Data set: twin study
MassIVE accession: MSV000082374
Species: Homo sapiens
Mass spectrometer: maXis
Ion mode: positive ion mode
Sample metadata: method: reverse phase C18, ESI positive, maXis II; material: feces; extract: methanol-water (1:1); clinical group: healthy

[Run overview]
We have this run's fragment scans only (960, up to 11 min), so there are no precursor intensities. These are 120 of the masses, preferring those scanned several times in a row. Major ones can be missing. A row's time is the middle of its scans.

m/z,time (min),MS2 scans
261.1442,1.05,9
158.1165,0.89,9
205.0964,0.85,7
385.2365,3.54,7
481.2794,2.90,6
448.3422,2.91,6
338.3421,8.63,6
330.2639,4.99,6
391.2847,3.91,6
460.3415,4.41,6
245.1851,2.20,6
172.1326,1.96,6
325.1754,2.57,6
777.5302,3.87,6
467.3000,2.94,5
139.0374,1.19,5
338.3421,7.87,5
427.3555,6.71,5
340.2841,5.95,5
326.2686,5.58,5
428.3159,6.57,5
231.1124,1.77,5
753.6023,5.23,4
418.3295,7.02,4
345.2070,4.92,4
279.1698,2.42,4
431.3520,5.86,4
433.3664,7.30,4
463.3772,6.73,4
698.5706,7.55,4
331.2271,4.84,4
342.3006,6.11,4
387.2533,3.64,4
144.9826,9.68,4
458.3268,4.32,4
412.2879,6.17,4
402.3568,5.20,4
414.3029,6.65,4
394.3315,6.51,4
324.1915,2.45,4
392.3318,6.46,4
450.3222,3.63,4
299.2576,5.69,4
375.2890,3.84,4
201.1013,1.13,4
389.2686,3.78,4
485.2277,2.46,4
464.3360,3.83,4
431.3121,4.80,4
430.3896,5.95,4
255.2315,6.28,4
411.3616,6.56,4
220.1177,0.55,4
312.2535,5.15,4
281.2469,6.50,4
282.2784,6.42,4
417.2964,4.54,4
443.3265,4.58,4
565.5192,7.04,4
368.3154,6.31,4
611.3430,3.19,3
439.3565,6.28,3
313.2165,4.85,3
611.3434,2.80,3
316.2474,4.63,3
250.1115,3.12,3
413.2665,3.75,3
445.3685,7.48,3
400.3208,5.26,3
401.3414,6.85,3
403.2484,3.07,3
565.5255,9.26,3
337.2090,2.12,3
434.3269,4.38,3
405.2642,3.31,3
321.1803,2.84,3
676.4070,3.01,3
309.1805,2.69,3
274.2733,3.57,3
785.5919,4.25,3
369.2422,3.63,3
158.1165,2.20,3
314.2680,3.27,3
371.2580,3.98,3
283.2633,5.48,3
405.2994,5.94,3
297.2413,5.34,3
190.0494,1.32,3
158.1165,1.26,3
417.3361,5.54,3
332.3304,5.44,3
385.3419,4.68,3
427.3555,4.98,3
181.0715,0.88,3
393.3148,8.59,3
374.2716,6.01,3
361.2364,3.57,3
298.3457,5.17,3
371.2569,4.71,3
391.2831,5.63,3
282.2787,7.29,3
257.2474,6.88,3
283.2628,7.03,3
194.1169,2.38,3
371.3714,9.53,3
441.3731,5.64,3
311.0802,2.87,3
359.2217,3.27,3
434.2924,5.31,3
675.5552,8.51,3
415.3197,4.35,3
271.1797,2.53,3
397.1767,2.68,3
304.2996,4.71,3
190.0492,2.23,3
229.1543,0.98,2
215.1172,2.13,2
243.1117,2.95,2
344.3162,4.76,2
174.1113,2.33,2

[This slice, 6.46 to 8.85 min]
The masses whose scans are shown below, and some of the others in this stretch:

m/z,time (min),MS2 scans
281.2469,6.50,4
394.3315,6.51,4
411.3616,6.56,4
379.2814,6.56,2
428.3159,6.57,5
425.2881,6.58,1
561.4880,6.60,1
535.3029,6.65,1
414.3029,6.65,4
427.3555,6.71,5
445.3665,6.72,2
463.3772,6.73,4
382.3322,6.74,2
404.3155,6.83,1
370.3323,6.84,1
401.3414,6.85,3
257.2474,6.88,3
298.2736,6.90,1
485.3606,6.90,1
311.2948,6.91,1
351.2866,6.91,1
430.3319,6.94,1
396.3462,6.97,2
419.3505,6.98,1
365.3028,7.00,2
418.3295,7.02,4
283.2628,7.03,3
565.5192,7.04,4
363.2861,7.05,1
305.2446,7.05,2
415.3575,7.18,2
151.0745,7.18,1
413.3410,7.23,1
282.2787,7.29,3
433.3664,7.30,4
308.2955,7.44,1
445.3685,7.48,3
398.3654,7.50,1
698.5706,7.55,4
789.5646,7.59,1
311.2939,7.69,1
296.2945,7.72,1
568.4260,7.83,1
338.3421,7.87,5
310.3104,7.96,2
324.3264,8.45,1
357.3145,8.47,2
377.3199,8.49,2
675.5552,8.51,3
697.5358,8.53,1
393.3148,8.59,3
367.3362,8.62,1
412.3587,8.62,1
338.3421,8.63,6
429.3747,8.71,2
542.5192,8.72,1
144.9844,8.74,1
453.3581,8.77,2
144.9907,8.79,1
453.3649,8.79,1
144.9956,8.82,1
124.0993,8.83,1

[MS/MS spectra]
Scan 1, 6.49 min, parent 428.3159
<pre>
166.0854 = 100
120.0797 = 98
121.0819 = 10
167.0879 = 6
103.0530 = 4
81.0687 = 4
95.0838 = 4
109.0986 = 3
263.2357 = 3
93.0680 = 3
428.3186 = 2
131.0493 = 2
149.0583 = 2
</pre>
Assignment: Assigned product ions: 166.0854 C9H12NO2+, 120.0797 C8H10N+. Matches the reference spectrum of FA 18:2 amide of phenylalanine: C27H41NO3, ion [M+H]+.

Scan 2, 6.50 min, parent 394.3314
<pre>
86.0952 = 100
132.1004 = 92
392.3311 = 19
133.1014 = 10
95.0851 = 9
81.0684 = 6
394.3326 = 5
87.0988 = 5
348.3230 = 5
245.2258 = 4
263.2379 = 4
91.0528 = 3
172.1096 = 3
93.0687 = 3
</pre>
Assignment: Peaks explained: 348.3230 C23H42NO+, 245.2258 C18H29+, 132.1004 C6H14NO2+, 95.0851 C7H11+, 86.0952 C5H12N+, 81.0684 C6H9+. A weak lead: FA 18:2 amide of leucine, C24H43NO3, [M+H]+.

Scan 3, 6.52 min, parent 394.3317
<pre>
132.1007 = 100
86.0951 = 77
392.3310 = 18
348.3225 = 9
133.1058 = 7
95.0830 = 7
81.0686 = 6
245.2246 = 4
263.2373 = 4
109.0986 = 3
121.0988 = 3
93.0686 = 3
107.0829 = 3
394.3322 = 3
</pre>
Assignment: Assigned ions: 132.1007 C6H14NO2+, 86.0951 C5H12N+. A weak lead: FA 18:2 amide of leucine, C24H43NO3, [M+H]+.

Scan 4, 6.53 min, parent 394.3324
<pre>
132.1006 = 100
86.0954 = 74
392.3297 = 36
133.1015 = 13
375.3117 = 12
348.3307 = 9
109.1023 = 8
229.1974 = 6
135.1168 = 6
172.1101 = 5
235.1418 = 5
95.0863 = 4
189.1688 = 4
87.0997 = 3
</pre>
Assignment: A weak lead: FA 18:2 amide of leucine, C24H43NO3, [M+H]+. This scan alone may not settle the call.

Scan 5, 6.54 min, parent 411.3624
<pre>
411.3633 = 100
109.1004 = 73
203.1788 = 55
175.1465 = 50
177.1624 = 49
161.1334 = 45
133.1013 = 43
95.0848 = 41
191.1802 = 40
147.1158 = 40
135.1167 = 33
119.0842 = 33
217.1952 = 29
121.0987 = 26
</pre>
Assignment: Candidate ion formulas, none certain: C29H47O+ 0.72. If C29H47O+: peaks explained: 203.1788 C15H23+, 175.1465 C13H19+, 109.1004 C8H13+. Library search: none.

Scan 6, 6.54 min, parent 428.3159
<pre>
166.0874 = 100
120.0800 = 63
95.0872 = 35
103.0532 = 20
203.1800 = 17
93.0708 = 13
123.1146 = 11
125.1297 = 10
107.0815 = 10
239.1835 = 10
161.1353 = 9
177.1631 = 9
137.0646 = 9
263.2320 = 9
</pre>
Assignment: Assigned ions: 120.0800 C8H10N+, 103.0532 C8H7+. Composition C27H42NO3+; not identified further.

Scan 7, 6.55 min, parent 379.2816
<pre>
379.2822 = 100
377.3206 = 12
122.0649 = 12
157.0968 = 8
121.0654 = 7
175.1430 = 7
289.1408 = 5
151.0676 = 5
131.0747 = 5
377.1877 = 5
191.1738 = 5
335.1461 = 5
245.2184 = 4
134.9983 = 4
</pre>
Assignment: Best ion formula, uncertain: C23H39O4+. This scan alone may not settle the call.

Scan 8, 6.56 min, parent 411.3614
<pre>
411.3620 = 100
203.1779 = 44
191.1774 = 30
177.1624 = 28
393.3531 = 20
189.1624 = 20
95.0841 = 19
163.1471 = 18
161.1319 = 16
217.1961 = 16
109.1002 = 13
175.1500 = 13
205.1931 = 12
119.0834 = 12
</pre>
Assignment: Assigned product ions: 203.1779 C15H23+, 191.1774 C14H23+. Ion C29H47O+, likely [M+H]+ of C29H46O; structure open. Likely class: Prenol lipids.
Candidates for C29H46O [M+H]+, with the chance of each: CC1(C)CCC2CCC3(C)C(=CCC4C5(C)CCC(=O)C(C)(C)C5CCC43C)C2C1, p=0.29 | CC1CCC2(C)CCC3(C)C(=CCC4C5(C)CCC(=O)C(C)C5CCC43C)C2C1C, p=0.03 | none of these, p=0.68

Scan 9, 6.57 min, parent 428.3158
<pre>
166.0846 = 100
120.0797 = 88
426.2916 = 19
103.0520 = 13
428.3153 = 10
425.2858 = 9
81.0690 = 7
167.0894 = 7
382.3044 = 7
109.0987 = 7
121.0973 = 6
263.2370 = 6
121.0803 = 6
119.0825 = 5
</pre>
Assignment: A weak lead: FA 18:2 amide of phenylalanine, C27H41NO3, [M+H]+. This scan alone may not settle the call.

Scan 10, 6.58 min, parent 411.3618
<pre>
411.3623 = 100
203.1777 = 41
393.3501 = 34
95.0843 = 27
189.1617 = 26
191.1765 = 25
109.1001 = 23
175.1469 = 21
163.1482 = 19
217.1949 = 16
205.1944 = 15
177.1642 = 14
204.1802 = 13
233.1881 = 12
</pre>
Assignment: Neutral losses: H2O to 393.3501. Peaks explained: 393.3501 C29H45+, 203.1777 C15H23+, 95.0843 C7H11+. Ion C29H47O+, likely [M+H]+ of C29H46O; structure open. Likely class: Prenol lipids.
Candidates for C29H46O [M+H]+, with the chance of each: CC1(C)CCC2CCC3(C)C(=CCC4C5(C)CCC(=O)C(C)(C)C5CCC43C)C2C1, p=0.29 | CC1CCC2(C)CCC3(C)C(=CCC4C5(C)CCC(=O)C(C)C5CCC43C)C2C1C, p=0.03 | none of these, p=0.68

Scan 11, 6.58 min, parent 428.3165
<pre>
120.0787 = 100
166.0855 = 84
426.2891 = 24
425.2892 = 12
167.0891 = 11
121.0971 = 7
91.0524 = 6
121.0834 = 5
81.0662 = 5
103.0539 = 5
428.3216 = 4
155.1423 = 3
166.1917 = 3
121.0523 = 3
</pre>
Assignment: Composition C27H42NO3+; not identified further. This scan alone may not settle the call.

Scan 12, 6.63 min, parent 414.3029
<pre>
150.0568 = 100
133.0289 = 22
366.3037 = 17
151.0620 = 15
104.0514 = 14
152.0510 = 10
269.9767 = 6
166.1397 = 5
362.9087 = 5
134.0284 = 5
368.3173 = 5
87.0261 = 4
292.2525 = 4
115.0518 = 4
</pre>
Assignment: A weak lead: FA 18:1 amide of methionine, C23H43NO3S, [M+H]+. This scan alone may not settle the call.

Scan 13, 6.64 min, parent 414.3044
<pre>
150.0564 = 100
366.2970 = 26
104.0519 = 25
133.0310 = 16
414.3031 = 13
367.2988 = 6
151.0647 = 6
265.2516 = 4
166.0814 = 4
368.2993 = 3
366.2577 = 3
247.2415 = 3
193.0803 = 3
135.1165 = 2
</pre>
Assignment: Fragments: 366.2970 C22H40NO3+, 150.0564 C5H12NO2S+, 133.0310 C5H9O2S+, 104.0519 C4H10NS+. A weak lead: FA 18:1 amide of methionine, C23H43NO3S, [M+H]+.

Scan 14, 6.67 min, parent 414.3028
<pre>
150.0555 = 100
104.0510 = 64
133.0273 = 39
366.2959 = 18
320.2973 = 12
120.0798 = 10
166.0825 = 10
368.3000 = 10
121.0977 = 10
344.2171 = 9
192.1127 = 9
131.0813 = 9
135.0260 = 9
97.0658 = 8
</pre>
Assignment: Assigned ions: 366.2959 C22H40NO3+, 135.0260 C8H7S+, 133.0273 C8H5O2+, 120.0798 C8H10N+. Composition C23H44NO3S+; not identified further.

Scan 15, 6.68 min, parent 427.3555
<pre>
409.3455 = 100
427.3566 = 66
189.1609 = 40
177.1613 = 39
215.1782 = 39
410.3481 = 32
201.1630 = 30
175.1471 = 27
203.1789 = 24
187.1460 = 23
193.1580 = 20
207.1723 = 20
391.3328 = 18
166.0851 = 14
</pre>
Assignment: Neutral losses: 2 H2O to 391.3328. Fragments: 409.3455 C29H45O+, 215.1782 C16H23+. Ion C29H47O2+, likely [M+H]+ of C29H46O2; structure open.

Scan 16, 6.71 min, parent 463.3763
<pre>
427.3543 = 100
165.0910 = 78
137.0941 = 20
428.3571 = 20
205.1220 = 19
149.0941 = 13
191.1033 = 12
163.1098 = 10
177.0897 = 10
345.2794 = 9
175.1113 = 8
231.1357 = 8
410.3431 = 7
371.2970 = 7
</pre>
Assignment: Neutral losses: 2 H2O to 427.3543. Assigned product ions: 427.3543 C29H47O2+, 165.0910 C10H13O2+. [M+H]+ of C29H50O4; a weak lead is Cc1c(C)c2c(c(C)c1O)CCC(C)(CCCC(C)CCCC(C)(O)CCCC(C)(C)O)O2 or something close to it.
Candidates for C29H50O4 [M+H]+, with the chance of each: Cc1c(C)c2c(c(C)c1O)CCC(C)(CCCC(C)CCCC(C)(O)CCCC(C)(C)O)O2, p=0.37 | CC1=C(C)C(=O)C(CCC(C)(O)CCCC(C)CCCC(C)CCCC(C)(C)O)=C(C)C1=O, p=0.10 | Cc1c(C)c2c(c(C)c1O)CCC(C)(CCCC(C)CC(O)CC(C)CCCC(C)(C)O)O2, p=0.09 | Cc1c(C)c2c(c(C)c1O)CC(O)C(C)(CCCC(C)CCCC(C)CCCC(C)CO)O2 (in silico), p=0.04 | none of these, p=0.40

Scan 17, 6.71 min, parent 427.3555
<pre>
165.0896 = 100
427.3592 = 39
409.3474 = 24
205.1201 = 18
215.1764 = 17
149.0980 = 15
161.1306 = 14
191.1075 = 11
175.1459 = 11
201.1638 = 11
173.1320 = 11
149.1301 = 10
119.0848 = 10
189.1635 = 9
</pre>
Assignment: Elutes with scan 16, and together they fit one molecule, C29H50O4, as [M+H]+ there and [M+H-2H2O]+ here. The ion is then C29H47O2+.
Candidates for C29H46O2 [M+H]+, with the chance of each: CC(C)=CCCC(C)=CCCC(C)CCCC1(C)CCc2c(C)c(O)c(C)c(C)c2O1, p=0.22 | none of these, p=0.78

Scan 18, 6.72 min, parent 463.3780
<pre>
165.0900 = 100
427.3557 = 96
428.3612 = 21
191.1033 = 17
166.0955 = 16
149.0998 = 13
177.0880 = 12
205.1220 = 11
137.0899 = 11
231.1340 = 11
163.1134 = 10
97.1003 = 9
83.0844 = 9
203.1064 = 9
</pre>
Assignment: Neutral losses: 2 H2O to 427.3557. Assigned ions: 427.3557 C29H47O2+, 205.1220 C13H17O2+, 203.1064 C13H15O2+, 165.0900 C10H13O2+, 97.1003 C7H13+, 83.0844 C6H11+. [M+H]+ of C29H50O4; a weak lead is Cc1c(C)c2c(c(C)c1O)CCC(C)(CCCC(C)CCCC(C)(O)CCCC(C)(C)O)O2 or something close to it.
Candidates for C29H50O4 [M+H]+, with the chance of each: Cc1c(C)c2c(c(C)c1O)CCC(C)(CCCC(C)CCCC(C)(O)CCCC(C)(C)O)O2, p=0.37 | CC1=C(C)C(=O)C(CCC(C)(O)CCCC(C)CCCC(C)CCCC(C)(C)O)=C(C)C1=O, p=0.10 | Cc1c(C)c2c(c(C)c1O)CCC(C)(CCCC(C)CC(O)CC(C)CCCC(C)(C)O)O2, p=0.09 | Cc1c(C)c2c(c(C)c1O)CC(O)C(C)(CCCC(C)CCCC(C)CCCC(C)CO)O2 (in silico), p=0.04 | none of these, p=0.40

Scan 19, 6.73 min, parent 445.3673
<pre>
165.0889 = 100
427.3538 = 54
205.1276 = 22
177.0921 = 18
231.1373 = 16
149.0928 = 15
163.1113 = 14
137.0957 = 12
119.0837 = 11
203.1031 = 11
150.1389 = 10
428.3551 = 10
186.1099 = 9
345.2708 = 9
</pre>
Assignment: Appears at about the same time as scan 16, and the two masses fit one molecule, C29H50O4, as [M+H]+ there and [M+H-H2O]+ here. The ion is then C29H49O3+.

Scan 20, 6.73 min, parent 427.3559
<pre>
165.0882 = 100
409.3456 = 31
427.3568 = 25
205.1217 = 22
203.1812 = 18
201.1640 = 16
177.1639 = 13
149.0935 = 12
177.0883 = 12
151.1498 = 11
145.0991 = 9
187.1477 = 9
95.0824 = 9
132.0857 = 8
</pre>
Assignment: Appears at about the same time as scan 16, and together they fit one molecule, C29H50O4, as [M+H]+ there and [M+H-2H2O]+ here. That would make the ion C29H47O2+.

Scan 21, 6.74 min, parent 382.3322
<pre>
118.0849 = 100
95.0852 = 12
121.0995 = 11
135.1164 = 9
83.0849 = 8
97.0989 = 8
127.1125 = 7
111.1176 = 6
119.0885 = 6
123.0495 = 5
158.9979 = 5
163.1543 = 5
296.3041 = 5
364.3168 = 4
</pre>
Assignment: Ion C23H44NO3+, likely [M+H]+ of C23H43NO3; structure open. Likely class: Carboxylic acids and derivatives.

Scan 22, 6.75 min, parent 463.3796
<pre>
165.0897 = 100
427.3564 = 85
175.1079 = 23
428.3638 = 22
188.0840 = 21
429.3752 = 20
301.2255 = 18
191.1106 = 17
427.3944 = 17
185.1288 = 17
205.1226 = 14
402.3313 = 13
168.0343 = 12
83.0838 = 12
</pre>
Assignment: Neutral losses: 2 H2O to 427.3564. Best ion formula, uncertain: C29H51O4+. This scan alone may not settle the call.

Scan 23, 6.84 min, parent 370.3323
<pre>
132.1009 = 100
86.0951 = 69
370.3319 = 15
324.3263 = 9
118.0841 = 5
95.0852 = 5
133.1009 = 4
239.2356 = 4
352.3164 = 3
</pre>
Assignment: Fragment formulas: 132.1009 C6H14NO2+, 86.0951 C5H12N+. Ion C22H44NO3+, likely [M+H]+ of C22H43NO3; structure open.

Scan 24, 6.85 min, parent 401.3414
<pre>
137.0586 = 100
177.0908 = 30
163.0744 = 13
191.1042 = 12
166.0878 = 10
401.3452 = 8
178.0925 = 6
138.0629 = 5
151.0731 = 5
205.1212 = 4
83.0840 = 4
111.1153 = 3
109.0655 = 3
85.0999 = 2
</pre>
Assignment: Fragment formulas: 177.0908 C11H13O2+, 163.0744 C10H11O2+, 137.0586 C8H9O2+. Composition C27H45O2+; not identified further. Likely class: Prenol lipids.

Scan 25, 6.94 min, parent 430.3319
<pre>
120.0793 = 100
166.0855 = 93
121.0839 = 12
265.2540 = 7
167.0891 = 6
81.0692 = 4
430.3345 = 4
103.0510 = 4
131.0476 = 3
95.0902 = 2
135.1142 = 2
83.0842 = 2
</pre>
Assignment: Peaks explained: 166.0855 C9H12NO2+, 120.0793 C8H10N+. Ion C27H44NO3+, likely [M+H]+ of C27H43NO3; structure open.

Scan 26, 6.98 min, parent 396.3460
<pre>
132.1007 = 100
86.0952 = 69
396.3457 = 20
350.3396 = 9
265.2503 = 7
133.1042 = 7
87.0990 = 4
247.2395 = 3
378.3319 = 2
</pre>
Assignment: Neutral losses: CH2O2 (formic acid (or H2O + CO)) to 350.3396. Marker ions: 86.0952 leucine/isoleucine immonium. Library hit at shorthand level: FA 18:1 amide of leucine | C24H45NO3 | [M+H]+.

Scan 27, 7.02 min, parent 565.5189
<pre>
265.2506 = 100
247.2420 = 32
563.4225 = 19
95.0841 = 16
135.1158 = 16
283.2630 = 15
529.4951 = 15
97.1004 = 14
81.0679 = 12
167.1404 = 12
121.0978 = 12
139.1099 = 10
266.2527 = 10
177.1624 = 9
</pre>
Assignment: Fragments: 265.2506 C18H33O+, 247.2420 C18H31+, 135.1158 C10H15+, 95.0841 C7H11+. Composition C36H69O4+; not identified further.

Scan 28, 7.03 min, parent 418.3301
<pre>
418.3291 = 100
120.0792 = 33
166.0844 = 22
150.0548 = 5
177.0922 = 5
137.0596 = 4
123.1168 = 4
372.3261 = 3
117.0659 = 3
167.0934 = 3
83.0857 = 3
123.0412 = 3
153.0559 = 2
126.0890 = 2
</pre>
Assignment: Elutes with scan 26, and together they fit one molecule, C24H45NO3, as [M+H]+ there and [M+Na]+ here. Going by this scan only: Assigned ions: 166.0844 C9H12NO2+, 120.0792 C8H10N+. Ion C26H44NO3+, likely [M+H]+ of C26H43NO3; structure open.

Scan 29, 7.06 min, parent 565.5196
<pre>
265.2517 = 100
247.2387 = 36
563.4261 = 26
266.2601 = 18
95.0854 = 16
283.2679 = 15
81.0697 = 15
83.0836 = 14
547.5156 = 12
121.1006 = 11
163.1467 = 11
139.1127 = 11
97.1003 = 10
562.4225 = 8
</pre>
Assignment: Assigned ions: 265.2517 C18H33O+, 95.0854 C7H11+. Composition C36H69O4+; not identified further.

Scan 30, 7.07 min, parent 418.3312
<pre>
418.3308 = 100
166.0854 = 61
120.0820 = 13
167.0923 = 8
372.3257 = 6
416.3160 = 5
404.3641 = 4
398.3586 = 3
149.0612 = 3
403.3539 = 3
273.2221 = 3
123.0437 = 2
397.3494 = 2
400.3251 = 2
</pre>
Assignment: Appears at about the same time as scan 26, and together they fit one molecule, C24H45NO3, as [M+H]+ there and [M+Na]+ here. From this scan alone: Ion C26H44NO3+, likely [M+H]+ of C26H43NO3; structure open. Likely class: Carboxylic acids and derivatives.

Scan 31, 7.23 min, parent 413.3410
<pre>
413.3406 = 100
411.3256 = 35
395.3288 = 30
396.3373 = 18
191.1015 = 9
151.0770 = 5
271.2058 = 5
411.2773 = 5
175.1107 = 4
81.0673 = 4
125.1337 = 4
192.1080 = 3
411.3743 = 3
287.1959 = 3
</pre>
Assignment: Neutral losses: H2O to 395.3288. Assigned ions: 395.3288 C28H43O+, 175.1107 C12H15O+. Best ion formula, uncertain: C28H45O2+.

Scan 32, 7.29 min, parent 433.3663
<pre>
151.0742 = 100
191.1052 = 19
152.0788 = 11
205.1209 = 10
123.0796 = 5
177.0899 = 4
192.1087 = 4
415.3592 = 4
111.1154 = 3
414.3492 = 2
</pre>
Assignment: Fragments: 205.1209 C13H17O2+, 191.1052 C12H15O2+, 151.0742 C9H11O2+. Ion C28H49O3+, likely [M+H]+ of C28H48O3; structure open. Likely class: Prenol lipids.

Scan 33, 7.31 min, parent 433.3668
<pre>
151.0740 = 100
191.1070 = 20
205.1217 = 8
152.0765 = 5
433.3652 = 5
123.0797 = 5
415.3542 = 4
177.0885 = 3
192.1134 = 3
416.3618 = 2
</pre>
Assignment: Fragments: 415.3542 C28H47O2+, 205.1217 C13H17O2+, 151.0740 C9H11O2+, 123.0797 C8H11O+. Ion C28H49O3+, likely [M+H]+ of C28H48O3; structure open.

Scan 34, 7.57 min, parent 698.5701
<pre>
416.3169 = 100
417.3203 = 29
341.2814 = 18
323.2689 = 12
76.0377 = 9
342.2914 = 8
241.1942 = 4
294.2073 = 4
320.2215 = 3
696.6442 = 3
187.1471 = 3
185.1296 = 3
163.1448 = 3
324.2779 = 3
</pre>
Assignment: Composition C44H76NO5+; not identified further. This scan alone may not settle the call.

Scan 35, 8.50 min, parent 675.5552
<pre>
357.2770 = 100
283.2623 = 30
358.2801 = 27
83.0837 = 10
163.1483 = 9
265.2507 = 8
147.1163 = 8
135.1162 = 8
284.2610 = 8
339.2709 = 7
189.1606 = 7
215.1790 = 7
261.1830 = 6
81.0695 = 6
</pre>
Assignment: Fragment formulas: 357.2770 C24H37O2+, 283.2623 C18H35O2+, 265.2507 C18H33O+, 147.1163 C11H15+. Composition C42H75O6+; not identified further.

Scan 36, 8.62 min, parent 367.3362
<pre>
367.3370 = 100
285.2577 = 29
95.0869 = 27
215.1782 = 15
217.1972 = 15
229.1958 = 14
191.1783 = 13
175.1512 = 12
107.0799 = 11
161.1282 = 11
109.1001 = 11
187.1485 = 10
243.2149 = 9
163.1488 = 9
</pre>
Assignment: Fragments with one fitting formula: 109.1001 C8H13+, 107.0799 C3H11N2O2+. No confident formula. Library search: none.

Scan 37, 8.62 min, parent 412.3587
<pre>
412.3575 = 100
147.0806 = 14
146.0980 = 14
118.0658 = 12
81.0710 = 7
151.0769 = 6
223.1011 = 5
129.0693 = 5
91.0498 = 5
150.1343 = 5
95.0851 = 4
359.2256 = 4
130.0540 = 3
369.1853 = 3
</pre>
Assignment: Best ion formula, uncertain: C28H46NO+. This scan alone may not settle the call.

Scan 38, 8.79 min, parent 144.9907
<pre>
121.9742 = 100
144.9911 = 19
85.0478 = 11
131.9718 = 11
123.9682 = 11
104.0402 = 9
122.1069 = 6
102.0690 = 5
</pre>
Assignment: Likely inorganic or metal-containing ion.

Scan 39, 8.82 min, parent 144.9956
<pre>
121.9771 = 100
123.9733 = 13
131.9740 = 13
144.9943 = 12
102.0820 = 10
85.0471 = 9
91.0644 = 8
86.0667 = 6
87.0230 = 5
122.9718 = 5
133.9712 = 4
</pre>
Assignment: Likely inorganic or metal-containing ion.

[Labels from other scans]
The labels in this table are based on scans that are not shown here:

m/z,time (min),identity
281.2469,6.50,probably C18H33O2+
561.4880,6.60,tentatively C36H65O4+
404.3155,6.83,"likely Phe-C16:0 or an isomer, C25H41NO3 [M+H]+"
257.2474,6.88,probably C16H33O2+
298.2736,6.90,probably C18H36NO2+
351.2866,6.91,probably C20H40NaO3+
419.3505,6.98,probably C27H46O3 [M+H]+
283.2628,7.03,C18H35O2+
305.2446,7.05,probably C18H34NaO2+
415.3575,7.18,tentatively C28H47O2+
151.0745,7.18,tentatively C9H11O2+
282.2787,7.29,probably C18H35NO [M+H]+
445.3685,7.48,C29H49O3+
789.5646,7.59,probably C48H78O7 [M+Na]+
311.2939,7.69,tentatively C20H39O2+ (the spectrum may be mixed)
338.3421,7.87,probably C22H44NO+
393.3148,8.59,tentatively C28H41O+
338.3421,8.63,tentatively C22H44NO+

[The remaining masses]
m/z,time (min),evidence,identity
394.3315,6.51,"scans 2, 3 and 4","tentatively FA 18:2 amide of leucine, C24H43NO3 [M+H]+"
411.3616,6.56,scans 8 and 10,probably C29H46O [M+H]+
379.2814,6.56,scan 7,tentatively C23H39O4+
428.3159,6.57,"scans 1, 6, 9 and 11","putatively FA 18:2 amide of phenylalanine, C27H41NO3 [M+H]+"
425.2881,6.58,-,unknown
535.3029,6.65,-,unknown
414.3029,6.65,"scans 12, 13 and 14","tentatively FA 18:1 amide of methionine, C23H43NO3S [M+H]+"
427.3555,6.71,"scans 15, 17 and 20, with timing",probably [M+H-2H2O]+ of the molecule that gives 463.3772 (C29H50O4)
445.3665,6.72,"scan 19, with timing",probably [M+H-H2O]+ of the molecule that gives 463.3772 (C29H50O4)
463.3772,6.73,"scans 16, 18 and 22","tentatively Cc1c(C)c2c(c(C)c1O)CCC(C)(CCCC(C)CCCC(C)(O)CCCC(C)(C)O)O2 or an isomer, C29H50O4 [M+H]+"
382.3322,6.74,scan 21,probably C23H43NO3 [M+H]+
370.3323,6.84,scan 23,probably C22H43NO3 [M+H]+
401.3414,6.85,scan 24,C27H45O2+
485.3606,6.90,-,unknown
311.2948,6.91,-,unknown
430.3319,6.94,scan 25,probably C27H43NO3 [M+H]+
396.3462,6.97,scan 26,"putatively FA 18:1 amide of leucine, C24H45NO3 [M+H]+"
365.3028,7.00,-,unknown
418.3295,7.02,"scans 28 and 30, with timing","probably C26H43NO3 [M+H]+, though it may just be [M+Na]+ of the molecule that gives 396.3462 (putatively FA 18:1 amide of leucine)"
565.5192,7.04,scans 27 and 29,C36H69O4+
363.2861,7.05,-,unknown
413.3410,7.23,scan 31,tentatively C28H45O2+
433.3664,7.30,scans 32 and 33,probably C28H48O3 [M+H]+
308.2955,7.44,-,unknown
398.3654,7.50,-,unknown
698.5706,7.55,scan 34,probably C44H76NO5+
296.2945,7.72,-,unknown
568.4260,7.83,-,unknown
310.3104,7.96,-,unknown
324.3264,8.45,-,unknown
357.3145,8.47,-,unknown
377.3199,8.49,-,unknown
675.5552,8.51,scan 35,C42H75O6+
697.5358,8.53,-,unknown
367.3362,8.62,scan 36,unknown
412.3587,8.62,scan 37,tentatively C28H46NO+
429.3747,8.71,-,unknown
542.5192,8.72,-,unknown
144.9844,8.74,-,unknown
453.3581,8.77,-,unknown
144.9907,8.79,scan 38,probably an inorganic or metal-containing ion
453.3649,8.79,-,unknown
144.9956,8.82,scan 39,probably an inorganic or metal-containing ion
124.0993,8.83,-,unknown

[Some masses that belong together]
- At 6.73 min, 3 masses probably come from one molecule, tentatively Cc1c(C)c2c(c(C)c1O)CCC(C)(CCCC(C)CCCC(C)(O)CCCC(C)(C)O)O2 or an isomer (C29H50O4): 463.3772 [M+H]+, 445.3665 [M+H-H2O]+ and 427.3555 [M+H-2H2O]+.